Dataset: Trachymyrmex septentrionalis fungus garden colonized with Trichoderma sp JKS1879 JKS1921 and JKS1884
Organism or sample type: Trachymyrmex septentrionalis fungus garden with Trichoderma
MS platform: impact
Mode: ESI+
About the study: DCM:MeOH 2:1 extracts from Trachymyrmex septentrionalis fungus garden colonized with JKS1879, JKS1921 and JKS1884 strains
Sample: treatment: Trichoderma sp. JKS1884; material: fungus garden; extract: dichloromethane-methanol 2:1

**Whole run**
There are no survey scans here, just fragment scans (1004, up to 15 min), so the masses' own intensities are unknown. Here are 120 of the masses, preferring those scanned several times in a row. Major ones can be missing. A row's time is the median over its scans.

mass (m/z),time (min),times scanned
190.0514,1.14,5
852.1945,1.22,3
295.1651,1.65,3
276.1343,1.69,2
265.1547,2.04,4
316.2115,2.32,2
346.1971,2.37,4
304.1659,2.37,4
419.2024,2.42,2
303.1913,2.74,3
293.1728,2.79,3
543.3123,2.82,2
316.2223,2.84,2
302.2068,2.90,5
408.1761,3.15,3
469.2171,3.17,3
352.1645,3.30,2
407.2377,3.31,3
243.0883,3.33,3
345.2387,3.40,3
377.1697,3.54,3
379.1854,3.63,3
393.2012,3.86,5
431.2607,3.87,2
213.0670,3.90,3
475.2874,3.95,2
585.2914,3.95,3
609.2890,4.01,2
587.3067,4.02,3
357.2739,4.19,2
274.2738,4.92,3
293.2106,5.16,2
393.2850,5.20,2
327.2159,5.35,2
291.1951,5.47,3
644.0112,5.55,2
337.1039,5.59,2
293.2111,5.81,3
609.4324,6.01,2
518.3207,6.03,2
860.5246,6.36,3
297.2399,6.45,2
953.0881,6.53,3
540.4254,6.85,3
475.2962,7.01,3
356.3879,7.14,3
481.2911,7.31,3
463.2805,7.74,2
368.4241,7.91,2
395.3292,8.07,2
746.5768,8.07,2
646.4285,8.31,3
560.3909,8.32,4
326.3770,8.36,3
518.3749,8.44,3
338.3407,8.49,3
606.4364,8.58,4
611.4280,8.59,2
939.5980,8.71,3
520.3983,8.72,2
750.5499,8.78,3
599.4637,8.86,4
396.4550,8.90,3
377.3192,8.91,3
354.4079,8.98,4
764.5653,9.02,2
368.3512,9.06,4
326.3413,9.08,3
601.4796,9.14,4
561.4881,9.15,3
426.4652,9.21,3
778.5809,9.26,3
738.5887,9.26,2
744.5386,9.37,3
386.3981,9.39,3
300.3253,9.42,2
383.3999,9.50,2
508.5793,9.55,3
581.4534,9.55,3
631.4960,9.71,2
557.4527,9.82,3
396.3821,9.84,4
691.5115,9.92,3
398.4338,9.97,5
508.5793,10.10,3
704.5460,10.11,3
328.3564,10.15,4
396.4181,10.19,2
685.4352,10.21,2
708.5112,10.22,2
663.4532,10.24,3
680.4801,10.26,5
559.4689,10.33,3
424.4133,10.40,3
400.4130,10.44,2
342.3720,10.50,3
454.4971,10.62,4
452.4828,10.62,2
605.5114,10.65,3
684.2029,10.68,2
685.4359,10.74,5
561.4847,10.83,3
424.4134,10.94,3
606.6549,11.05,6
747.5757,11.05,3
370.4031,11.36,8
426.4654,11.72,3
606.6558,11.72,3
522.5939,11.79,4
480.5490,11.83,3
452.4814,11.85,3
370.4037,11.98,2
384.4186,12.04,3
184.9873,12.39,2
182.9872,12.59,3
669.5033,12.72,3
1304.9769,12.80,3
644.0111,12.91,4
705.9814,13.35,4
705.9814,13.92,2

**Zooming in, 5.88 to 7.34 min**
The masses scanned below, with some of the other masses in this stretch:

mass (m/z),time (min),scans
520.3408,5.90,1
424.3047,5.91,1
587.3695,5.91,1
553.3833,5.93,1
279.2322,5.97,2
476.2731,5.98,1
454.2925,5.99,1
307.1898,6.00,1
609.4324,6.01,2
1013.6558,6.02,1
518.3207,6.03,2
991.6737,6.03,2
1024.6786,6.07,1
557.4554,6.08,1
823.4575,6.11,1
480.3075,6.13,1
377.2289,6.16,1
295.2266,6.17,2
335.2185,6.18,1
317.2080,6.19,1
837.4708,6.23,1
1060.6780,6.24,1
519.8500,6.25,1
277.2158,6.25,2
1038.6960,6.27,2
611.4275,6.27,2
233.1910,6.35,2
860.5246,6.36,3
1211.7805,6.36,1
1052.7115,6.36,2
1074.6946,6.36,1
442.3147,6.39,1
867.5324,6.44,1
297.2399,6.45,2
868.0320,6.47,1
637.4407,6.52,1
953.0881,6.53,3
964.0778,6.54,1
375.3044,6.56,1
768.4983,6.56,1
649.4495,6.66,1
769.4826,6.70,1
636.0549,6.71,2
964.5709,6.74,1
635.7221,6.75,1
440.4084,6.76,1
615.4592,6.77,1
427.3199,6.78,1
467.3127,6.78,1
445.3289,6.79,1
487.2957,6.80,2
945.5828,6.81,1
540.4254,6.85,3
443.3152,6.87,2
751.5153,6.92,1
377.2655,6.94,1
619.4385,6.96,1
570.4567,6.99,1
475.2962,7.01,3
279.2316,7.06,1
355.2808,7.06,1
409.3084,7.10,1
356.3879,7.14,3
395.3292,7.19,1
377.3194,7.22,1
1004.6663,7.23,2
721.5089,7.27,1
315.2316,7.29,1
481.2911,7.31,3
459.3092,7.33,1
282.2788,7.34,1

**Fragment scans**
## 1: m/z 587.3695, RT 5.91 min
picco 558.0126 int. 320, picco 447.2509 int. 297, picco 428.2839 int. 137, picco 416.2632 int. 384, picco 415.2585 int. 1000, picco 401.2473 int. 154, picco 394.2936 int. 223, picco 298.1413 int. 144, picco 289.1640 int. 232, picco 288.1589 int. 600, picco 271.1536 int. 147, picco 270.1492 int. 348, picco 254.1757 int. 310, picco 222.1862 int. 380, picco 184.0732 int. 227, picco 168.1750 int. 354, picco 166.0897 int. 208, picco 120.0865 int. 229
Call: Low-mass fragments fit 168.1750 C11H22N+. No formula scored well. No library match.

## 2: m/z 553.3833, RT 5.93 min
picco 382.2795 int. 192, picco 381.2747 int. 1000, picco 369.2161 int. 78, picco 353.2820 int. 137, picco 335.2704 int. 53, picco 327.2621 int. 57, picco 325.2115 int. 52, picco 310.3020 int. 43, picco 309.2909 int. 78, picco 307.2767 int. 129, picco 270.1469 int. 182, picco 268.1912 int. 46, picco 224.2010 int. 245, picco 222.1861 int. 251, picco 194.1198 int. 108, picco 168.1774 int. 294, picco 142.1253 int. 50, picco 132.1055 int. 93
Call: Candidate ion formulas, none certain: C30H53N2O7+ 0.17. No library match.

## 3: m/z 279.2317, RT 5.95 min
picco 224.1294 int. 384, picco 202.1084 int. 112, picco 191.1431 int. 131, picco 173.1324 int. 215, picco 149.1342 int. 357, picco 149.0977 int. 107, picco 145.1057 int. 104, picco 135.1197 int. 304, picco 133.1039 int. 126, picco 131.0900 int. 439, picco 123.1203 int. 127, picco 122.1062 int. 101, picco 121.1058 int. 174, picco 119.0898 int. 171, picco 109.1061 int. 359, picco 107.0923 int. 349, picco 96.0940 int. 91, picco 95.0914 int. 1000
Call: Best ion formula, uncertain: C18H31O2+. This scan alone may not settle the call. Much of the strong signal is not assigned to this ion.

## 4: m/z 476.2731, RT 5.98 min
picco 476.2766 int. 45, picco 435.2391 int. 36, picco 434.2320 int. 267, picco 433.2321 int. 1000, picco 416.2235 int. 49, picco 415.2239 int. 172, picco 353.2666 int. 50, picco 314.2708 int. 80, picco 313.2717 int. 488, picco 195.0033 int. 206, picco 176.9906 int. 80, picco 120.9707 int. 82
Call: Tentatively the lipid LPE 16:0 (C21H44NO7P, [M+Na]+).
Peaks:
  195.0033 C3H9NaO6P+
  314.2708 C18H36NO3+
  353.2666 C19H38NaO4+
  415.2239 C19H37NaO6P+ loss of C2H7NO
  433.2321 C19H39NaO7P+ loss of C2H5N
  434.2320 C18H38NNaO7P+ loss of C3H6
  476.2766 C21H44NNaO7P+ precursor

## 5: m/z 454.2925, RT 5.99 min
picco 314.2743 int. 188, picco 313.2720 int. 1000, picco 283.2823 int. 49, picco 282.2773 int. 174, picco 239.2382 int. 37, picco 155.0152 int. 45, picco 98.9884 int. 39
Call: Elutes with scan 4, and together they fit one molecule, C21H44NO7P, as [M+Na]+ there and [M+H]+ here. [M+H]+ of LPE 16:0, C21H44NO7P (rule-based lipid annotation).

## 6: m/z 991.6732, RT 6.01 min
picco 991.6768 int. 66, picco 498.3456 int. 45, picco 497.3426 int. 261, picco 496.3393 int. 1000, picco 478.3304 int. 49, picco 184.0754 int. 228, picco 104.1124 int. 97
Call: Composition C48H101N2O14P2+; not identified further. Class: Glycerophospholipids.
Peaks:
  478.3304 C24H49NO6P+
  991.6768 C48H101N2O14P2+ precursor

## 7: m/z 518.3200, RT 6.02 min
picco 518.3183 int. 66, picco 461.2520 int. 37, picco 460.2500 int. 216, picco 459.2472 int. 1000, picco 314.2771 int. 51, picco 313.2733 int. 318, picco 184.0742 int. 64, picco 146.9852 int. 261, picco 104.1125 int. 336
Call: Lipid LPC 16:0 (C24H50NO7P, [M+Na]+); chains and positions are not fixed.
Peaks:
  146.9852 C4H4O4P+
  313.2733 C19H37O3+
  459.2472 C21H41NaO7P+ loss of C3H9N

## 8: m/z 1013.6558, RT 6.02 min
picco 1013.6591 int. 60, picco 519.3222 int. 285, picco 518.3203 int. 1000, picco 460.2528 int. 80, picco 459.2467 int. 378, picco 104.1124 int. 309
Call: Appears at about the same time as scan 7, and the two masses fit one molecule, C24H50NO7P, as [M+Na]+ there and [2M+Na]+ here. The ion is then C48H100N2NaO14P2+.

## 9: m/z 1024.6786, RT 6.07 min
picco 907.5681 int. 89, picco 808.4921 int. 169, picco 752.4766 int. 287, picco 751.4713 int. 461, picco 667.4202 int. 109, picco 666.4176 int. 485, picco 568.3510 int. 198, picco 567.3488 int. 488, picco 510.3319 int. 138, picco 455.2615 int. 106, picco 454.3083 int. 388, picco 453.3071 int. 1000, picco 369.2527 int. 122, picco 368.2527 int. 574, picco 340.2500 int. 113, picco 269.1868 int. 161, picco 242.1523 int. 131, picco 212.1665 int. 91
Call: [M+H]+ of C49H89N11O12; probably Hypocrin NPDG D, CCCCCCCC(=O)NC(C)(C)C(=O)NCC(=O)NC(C(=O)NC(C)(C)C(=O)NCC(=O)NCC(=O)NC(C(=O)NC(C)(C)C(=O)NCC(=O)NC(C(=O)NC(CO)CC(C)C)C(C)C)C(C)C)C(C)C or a near isomer.
Peaks:
  212.1665 C12H22NO2+
  242.1523 C11H20N3O3+
  907.5681 C43H75N10O11+

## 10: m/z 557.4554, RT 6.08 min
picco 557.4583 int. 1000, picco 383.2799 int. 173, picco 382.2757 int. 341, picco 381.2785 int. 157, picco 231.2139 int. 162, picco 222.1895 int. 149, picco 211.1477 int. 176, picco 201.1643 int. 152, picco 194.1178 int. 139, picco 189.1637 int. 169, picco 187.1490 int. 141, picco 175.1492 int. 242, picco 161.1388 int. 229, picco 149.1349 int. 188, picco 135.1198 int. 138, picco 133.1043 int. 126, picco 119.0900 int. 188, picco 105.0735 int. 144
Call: Best ion formula, uncertain: C36H61O4+. Much of the strong signal is not assigned to this ion.

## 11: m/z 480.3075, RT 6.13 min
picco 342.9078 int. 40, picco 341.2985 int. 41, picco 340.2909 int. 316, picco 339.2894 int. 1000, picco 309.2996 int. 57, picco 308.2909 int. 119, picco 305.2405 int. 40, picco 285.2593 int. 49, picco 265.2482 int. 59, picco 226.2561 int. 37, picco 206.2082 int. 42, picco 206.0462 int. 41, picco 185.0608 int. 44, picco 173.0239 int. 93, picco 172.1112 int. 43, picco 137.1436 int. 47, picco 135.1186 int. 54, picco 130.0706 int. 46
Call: Lipid: LPE 18:1 (C23H46NO7P, [M+H]+).
Peaks:
  135.1186 C10H15+
  185.0608 C12H9O2+
  285.2593 C21H33+
  339.2894 C21H39O3+

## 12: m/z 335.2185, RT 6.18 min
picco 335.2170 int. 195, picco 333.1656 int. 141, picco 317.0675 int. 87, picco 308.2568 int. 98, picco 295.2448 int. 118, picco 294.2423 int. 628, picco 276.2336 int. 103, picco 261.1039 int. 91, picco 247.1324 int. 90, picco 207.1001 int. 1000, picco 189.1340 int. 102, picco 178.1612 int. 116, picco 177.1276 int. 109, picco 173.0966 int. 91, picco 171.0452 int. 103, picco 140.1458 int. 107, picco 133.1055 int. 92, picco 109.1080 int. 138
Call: Best ion formula, uncertain: C18H32NaO4+. Much of the strong signal is not assigned to this ion.

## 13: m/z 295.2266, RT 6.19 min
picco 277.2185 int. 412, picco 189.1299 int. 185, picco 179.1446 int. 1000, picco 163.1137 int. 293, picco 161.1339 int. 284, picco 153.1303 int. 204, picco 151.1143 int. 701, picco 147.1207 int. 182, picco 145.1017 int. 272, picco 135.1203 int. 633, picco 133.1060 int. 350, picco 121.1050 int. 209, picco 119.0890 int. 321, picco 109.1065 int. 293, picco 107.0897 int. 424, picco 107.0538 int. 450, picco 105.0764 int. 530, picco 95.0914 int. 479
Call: Composition C18H31O3+; not identified further. This scan alone may not settle the call. Much of the strong signal is not assigned to this ion.

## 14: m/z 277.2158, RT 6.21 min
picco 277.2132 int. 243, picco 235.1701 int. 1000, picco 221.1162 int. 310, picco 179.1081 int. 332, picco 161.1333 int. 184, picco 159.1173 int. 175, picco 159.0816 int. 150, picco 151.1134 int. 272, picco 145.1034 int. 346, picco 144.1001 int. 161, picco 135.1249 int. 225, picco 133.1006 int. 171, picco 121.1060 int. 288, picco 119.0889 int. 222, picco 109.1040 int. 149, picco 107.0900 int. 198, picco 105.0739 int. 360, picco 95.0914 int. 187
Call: Composition C18H29O2+; not identified further. Much of the strong signal is not assigned to this ion.

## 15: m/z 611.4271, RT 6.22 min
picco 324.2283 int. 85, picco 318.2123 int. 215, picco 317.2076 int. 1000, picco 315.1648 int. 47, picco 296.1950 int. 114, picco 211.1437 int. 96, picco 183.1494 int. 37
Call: Composition C36H60NaO6+; not identified further. This ion alone may not settle the call.

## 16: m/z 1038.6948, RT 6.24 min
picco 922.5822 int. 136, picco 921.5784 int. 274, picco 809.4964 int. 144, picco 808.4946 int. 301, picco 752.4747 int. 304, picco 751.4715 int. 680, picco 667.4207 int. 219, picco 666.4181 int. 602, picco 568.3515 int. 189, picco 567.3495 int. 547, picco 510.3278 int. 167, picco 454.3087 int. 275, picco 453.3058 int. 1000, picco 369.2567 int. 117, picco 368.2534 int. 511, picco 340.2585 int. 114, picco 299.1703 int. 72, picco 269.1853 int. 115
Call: C50H92N11O12+; most likely C50H91N11O12 as [M+H]+. No structure assigned. Class: Polypeptides.
Chance of each structure for C50H91N11O12 [M+H]+:
  CCCCCCCC(=O)NC(C)(C)C(=O)NCC(=O)NC(C(=O)NC(C)(C)C(=O)NCC(=O)NCC(=O)NC(C(=O)NC(C)(C)C(=O)NCC(=O)NC(C(=O)NC(CO)CC(C)C)C(C)CC)C(C)C)C(C)C: 48%
  other: 52%
Peaks:
  921.5784 C44H77N10O11+

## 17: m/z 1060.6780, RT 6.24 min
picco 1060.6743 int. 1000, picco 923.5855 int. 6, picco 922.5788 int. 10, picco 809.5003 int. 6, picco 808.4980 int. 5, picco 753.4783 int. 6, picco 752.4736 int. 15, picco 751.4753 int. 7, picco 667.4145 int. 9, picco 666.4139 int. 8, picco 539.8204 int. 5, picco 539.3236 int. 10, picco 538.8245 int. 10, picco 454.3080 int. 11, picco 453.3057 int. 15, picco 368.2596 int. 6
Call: Appears at about the same time as scan 16, and the two masses fit one molecule, C50H91N11O12, as [M+H]+ there and [M+Na]+ here. That would make the ion C50H91N11NaO12+.

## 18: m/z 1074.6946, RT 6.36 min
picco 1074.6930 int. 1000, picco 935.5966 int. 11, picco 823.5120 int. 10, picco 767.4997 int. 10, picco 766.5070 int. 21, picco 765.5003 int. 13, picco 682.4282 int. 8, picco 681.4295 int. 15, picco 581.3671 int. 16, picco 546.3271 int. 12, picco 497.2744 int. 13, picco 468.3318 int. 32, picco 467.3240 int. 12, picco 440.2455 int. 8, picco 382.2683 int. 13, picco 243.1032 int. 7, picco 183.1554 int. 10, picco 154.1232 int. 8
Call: [M+Na]+ of C51H93N11O12; a weak lead is CCCCCCCC(=O)NC(C)(CC)C(=O)NCC(=O)NC(C(=O)NC(C)(C)C(=O)NCC(=O)NCC(=O)NC(C(=O)NC(C)(C)C(=O)NCC(=O)NC(C(=O)NC(CO)CC(C)C)C(C)CC)C(C)C)C(C)C or something close to it. This ion alone may not settle the call.
Peaks:
  154.1232 C9H16NO+
  1074.6930 C51H93N11NaO12+ precursor

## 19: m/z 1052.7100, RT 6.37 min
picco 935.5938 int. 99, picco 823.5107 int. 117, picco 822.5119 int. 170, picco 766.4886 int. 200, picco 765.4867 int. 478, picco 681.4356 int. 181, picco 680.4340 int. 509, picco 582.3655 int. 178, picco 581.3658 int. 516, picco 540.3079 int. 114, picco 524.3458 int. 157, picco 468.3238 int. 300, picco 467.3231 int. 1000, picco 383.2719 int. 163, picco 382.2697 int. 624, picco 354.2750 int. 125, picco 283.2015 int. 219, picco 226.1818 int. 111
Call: Comes out with scan 18, and together they fit one molecule, C51H93N11O12, as [M+Na]+ there and [M+H]+ here. [M+H]+ of C51H93N11O12; a weak lead is CCCCCCCC(=O)NC(C)(CC)C(=O)NCC(=O)NC(C(=O)NC(C)(C)C(=O)NCC(=O)NCC(=O)NC(C(=O)NC(C)(C)C(=O)NCC(=O)NC(C(=O)NC(CO)CC(C)C)C(C)CC)C(C)C)C(C)C or something close to it. Class: Polypeptides.
Chance of each structure for C51H93N11O12 [M+H]+:
  CCCCCCCC(=O)NC(C)(CC)C(=O)NCC(=O)NC(C(=O)NC(C)(C)C(=O)NCC(=O)NCC(=O)NC(C(=O)NC(C)(C)C(=O)NCC(=O)NC(C(=O)NC(CO)CC(C)C)C(C)CC)C(C)C)C(C)C: 31%
  Hypocrin NPDG G, CCCCCCCC(=O)NC(C)(C)C(=O)NCC(=O)NC(CC(C)C)C(=O)NC(C)(C)C(=O)NCC(=O)NCC(=O)NC(C(=O)NC(C)(C)C(=O)NCC(=O)NC(C(=O)NC(CO)CC(C)C)C(C)CC)C(C)C: 4%
  other: 65%
Peaks:
  226.1818 C13H24NO2+

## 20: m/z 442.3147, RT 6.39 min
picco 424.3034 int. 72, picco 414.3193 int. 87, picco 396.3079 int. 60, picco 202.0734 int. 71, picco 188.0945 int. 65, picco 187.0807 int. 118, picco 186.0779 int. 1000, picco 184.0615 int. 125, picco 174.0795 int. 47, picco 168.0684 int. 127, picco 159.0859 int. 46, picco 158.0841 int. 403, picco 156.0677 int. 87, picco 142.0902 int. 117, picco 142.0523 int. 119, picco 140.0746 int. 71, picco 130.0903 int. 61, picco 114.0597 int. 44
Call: Best ion formula, uncertain: C24H44NO6+. This scan alone may not settle the call.
Peaks:
  184.0615 C8H10NO4+
  186.0779 C8H12NO4+
  202.0734 C8H12NO5+

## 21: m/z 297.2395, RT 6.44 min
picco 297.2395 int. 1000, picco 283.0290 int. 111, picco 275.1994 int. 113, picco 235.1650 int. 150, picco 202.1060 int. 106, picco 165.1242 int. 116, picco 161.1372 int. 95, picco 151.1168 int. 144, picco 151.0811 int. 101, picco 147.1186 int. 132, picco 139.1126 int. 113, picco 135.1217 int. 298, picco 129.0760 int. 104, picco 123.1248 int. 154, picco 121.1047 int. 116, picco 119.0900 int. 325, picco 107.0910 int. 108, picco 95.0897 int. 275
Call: No formula scored well. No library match.

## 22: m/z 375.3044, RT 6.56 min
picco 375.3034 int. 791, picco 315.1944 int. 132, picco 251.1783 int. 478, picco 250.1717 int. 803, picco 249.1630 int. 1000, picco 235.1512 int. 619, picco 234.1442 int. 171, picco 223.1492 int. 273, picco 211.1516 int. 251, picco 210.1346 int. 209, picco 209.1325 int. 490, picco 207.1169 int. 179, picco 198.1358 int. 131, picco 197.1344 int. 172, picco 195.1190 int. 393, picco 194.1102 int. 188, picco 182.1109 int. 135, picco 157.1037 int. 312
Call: Best ion formula, uncertain: C28H39+. This ion alone may not settle the call.
Peaks:
  182.1109 C14H14+•
  194.1102 C15H14+•
  195.1190 C15H15+
  197.1344 C15H17+
  207.1169 C16H15+
  209.1325 C16H17+
  223.1492 C17H19+
  235.1512 C18H19+
  250.1717 C19H22+•
  375.3034 C28H39+ precursor

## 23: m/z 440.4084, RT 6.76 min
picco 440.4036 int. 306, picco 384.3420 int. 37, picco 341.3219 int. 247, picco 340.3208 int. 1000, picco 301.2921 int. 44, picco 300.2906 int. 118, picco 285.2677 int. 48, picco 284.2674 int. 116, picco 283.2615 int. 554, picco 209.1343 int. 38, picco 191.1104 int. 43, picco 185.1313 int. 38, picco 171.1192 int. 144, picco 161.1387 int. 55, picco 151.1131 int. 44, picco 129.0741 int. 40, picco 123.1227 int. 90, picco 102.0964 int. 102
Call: Composition C27H54NO3+; not identified further. This scan alone may not settle the call.

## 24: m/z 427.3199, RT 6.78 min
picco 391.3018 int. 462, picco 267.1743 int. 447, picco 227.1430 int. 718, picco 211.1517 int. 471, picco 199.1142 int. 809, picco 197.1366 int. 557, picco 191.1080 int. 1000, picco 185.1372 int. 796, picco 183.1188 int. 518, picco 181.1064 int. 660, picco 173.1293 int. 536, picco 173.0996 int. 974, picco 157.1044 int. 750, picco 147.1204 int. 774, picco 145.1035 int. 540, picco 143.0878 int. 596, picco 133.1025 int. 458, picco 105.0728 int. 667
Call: Composition C28H43O3+; not identified further. Much of the strong signal is not assigned to this ion.

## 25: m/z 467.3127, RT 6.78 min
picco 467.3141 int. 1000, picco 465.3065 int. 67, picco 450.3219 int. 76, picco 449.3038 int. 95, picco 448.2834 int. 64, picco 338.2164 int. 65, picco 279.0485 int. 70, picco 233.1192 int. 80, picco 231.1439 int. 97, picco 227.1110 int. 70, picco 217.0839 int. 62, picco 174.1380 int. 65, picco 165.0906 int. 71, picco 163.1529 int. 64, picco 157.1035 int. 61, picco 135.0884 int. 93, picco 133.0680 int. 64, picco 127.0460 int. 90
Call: Best ion formula, uncertain: C28H44NaO4+. This ion alone may not settle the call.

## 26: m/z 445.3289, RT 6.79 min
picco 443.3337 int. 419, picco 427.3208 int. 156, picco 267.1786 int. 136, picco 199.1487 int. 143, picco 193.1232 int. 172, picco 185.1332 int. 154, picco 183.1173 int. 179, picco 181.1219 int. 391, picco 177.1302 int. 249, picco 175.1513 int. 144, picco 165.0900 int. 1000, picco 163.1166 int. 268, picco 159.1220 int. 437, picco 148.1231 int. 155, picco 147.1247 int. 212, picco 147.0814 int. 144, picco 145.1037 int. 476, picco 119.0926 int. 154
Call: Best ion formula, uncertain: C28H45O4+. Much of the strong signal is not assigned to this ion.

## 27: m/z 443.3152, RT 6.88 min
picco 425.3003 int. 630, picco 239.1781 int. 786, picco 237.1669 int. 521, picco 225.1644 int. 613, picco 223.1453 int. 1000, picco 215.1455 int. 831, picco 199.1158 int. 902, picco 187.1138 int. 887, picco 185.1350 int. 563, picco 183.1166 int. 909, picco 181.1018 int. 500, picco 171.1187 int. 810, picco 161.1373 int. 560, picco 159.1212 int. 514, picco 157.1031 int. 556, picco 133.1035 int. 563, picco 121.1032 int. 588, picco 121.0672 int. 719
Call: Best ion formula, uncertain: C28H43O4+.

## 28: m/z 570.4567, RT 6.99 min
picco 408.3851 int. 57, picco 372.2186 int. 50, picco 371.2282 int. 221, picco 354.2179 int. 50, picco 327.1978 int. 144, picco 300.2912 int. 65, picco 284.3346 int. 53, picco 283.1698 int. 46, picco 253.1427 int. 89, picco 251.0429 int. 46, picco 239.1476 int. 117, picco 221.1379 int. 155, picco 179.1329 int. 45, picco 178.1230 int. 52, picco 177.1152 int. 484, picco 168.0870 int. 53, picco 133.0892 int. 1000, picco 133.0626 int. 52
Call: Best ion formula, uncertain: C29H64NO9+.
Peaks:
  168.0870 C5H14NO5+
  177.1152 C11H15NO+•
  178.1230 C11H16NO+
  221.1379 C10H21O5+
  284.3346 C19H42N+
  300.2912 C18H38NO2+
  371.2282 C16H35O9+
  408.3851 C26H50NO2+

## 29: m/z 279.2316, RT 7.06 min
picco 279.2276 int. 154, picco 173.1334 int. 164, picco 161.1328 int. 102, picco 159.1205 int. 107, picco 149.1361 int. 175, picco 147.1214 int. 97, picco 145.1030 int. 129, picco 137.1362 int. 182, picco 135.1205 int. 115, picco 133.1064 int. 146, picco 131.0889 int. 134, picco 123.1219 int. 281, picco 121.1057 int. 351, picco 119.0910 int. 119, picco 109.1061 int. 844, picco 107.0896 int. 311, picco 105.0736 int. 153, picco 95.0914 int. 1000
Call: Composition C18H31O2+; not identified further. This scan alone may not settle the call. Much of the strong signal is not assigned to this ion.

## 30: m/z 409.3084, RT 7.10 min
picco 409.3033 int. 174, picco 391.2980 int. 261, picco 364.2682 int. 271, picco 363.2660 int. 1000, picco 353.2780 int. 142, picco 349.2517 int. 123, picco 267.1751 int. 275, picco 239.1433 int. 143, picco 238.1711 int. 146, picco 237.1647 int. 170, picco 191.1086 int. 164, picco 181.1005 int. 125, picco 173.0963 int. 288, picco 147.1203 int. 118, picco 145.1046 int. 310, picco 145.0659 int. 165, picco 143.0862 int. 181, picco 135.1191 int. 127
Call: Best ion formula, uncertain: C28H41O2+. This scan alone may not settle the call.

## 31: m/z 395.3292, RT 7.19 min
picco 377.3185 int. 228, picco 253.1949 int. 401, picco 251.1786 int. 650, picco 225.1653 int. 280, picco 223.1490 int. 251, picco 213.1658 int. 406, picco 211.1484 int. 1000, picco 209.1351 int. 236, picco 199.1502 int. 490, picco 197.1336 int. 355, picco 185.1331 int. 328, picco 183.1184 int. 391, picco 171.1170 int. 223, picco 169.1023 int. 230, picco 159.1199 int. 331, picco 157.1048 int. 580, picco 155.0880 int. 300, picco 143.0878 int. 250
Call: Composition C28H43O+; not identified further. Class: Steroids and steroid derivatives.
Chance of each structure:
  Cerevisterol, CC(C)C(C)C=CC(C)C1CCC2C3=CC(O)C4(O)CC(O)CCC4(C)C3CCC21C as [M+H-2H2O]+: 16%
  ergosta-5,7,22,24(28)-tetraen-3beta-ol, C=C(C=CC(C)C1CCC2C3=CC=C4CC(O)CCC4(C)C3CCC21C)C(C)C as [M+H]+: 14%
  2beta,3beta,12alpha-trihydroxyergosta-7,22-diene, CC(C)C(C)C=CC(C)C1CCC2C3=CCC4CC(O)C(O)CC4(C)C3CC(O)C21C as [M+H-2H2O]+: 6%
  other: 64%
Peaks:
  169.1023 C13H13+
  171.1170 C13H15+
  183.1184 C14H15+
  185.1331 C14H17+
  197.1336 C15H17+
  199.1502 C15H19+
  209.1351 C16H17+
  211.1484 C16H19+
  213.1658 C16H21+
  223.1490 C17H19+
  225.1653 C17H21+
  253.1949 C19H25+

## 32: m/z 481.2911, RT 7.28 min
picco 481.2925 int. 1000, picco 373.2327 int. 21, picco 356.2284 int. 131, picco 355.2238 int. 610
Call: C28H42NaO5+; most likely C28H42O5 as [M+Na]+. No structure assigned. This scan alone may not settle the call.
Chance of each structure for C28H42O5 [M+Na]+:
  Chaxine B, CC(C)C(C)C=CC(C)C1CCC2C(=CC(=O)OC3(C)CCC(O)CC3=O)C(=O)CCC21C: 29%
  other: 71%
Peaks:
  355.2238 C21H32NaO3+
  481.2925 C28H42NaO5+ precursor

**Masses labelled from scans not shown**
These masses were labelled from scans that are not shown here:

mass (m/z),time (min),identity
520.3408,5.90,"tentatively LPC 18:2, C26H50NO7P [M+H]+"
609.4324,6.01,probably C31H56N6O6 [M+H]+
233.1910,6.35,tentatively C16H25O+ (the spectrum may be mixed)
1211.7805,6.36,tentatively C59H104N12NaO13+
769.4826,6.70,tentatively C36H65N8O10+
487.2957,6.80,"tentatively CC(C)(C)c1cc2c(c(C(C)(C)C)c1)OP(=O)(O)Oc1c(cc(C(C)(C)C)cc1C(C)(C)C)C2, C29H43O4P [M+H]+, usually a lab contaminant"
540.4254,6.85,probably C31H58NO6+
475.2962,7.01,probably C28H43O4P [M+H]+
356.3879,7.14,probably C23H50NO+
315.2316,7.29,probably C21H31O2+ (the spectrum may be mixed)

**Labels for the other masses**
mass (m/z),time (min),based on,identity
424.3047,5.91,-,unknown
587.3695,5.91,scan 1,unknown
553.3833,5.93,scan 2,unknown
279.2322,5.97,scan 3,tentatively C18H31O2+ (the spectrum may be mixed)
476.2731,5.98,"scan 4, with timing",probably [M+Na]+ of the molecule that gives 454.2925 (LPE 16:0)
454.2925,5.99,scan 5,"LPE 16:0, C21H44NO7P [M+H]+"
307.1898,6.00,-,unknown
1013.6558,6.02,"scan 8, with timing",probably [2M+Na]+ of the molecule that gives 518.3207 (LPC 16:0)
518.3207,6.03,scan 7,"LPC 16:0, C24H50NO7P [M+Na]+"
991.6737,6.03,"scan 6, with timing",probably [2M+H]+ of the molecule that gives 518.3207 (LPC 16:0)
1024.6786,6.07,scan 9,"likely Hypocrin NPDG D or an isomer, C49H89N11O12 [M+H]+"
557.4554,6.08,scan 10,tentatively C36H61O4+ (the spectrum may be mixed)
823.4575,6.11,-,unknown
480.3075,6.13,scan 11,"LPE 18:1, C23H46NO7P [M+H]+"
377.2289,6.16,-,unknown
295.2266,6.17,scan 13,probably C18H31O3+ (the spectrum may be mixed)
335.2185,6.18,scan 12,tentatively C18H32NaO4+ (the spectrum may be mixed)
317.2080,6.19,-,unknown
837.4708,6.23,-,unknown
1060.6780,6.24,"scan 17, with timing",probably [M+Na]+ of the molecule that gives 1038.6960 (C50H91N11O12)
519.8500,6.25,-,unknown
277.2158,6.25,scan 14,probably C18H29O2+ (the spectrum may be mixed)
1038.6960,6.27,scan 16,probably C50H91N11O12 [M+H]+
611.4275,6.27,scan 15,probably C36H60NaO6+
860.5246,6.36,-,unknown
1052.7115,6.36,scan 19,"tentatively CCCCCCCC(=O)NC(C)(CC)C(=O)NCC(=O)NC(C(=O)NC(C)(C)C(=O)NCC(=O)NCC(=O)NC(C(=O)NC(C)(C)C(=O)NCC(=O)NC(C(=O)NC(CO)CC(C)C)C(C)CC)C(C)C)C(C)C or an isomer, C51H93N11O12 [M+H]+"
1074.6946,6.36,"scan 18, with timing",probably [M+Na]+ of the molecule that gives 1052.7115 (C51H93N11O12)
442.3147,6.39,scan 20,tentatively C24H44NO6+
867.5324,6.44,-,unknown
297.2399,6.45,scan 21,unknown
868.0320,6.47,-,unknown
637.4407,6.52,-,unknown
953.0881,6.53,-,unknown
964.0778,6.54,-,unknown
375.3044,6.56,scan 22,tentatively C28H39+
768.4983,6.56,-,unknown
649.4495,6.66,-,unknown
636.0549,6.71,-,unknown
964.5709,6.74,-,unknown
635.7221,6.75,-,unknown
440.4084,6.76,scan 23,probably C27H54NO3+
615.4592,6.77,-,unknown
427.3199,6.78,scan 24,probably C28H43O3+ (the spectrum may be mixed)
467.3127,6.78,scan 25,tentatively C28H44NaO4+
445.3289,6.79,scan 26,tentatively C28H45O4+ (the spectrum may be mixed)
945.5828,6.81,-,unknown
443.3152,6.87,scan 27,tentatively C28H43O4+
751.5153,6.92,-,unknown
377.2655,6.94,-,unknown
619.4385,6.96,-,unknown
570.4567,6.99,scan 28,tentatively C29H64NO9+
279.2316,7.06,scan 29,probably C18H31O2+ (the spectrum may be mixed)
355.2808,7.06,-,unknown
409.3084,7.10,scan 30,tentatively C28H41O2+
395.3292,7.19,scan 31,C28H43O+
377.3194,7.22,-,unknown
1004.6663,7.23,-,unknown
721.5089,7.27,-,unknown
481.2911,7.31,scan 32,probably C28H42O5 [M+Na]+
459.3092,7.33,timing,probably [M+H]+ of the molecule that gives 481.2911 (C28H42O5)
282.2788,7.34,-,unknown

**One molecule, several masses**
- At 5.99 min, 2 masses probably come from one molecule, LPE 16:0 (C21H44NO7P): 454.2925 [M+H]+ and 476.2731 [M+Na]+.
- At 6.03 min, 3 masses probably come from one molecule, LPC 16:0 (C24H50NO7P): 518.3207 [M+Na]+, 991.6737 [2M+H]+ and 1013.6558 [2M+Na]+.
- At 6.27 min, 2 masses probably come from one molecule, C50H91N11O12: 1038.6960 [M+H]+ and 1060.6780 [M+Na]+.
- At 6.36 min, 2 masses probably come from one molecule, tentatively CCCCCCCC(=O)NC(C)(CC)C(=O)NCC(=O)NC(C(=O)NC(C)(C)C(=O)NCC(=O)NCC(=O)NC(C(=O)NC(C)(C)C(=O)NCC(=O)NC(C(=O)NC(CO)CC(C)C)C(C)CC)C(C)C)C(C)C or an isomer (C51H93N11O12): 1052.7115 [M+H]+ and 1074.6946 [M+Na]+.
- At 7.31 min, 2 masses probably come from one molecule, C28H42O5: 481.2911 [M+Na]+ and 459.3092 [M+H]+.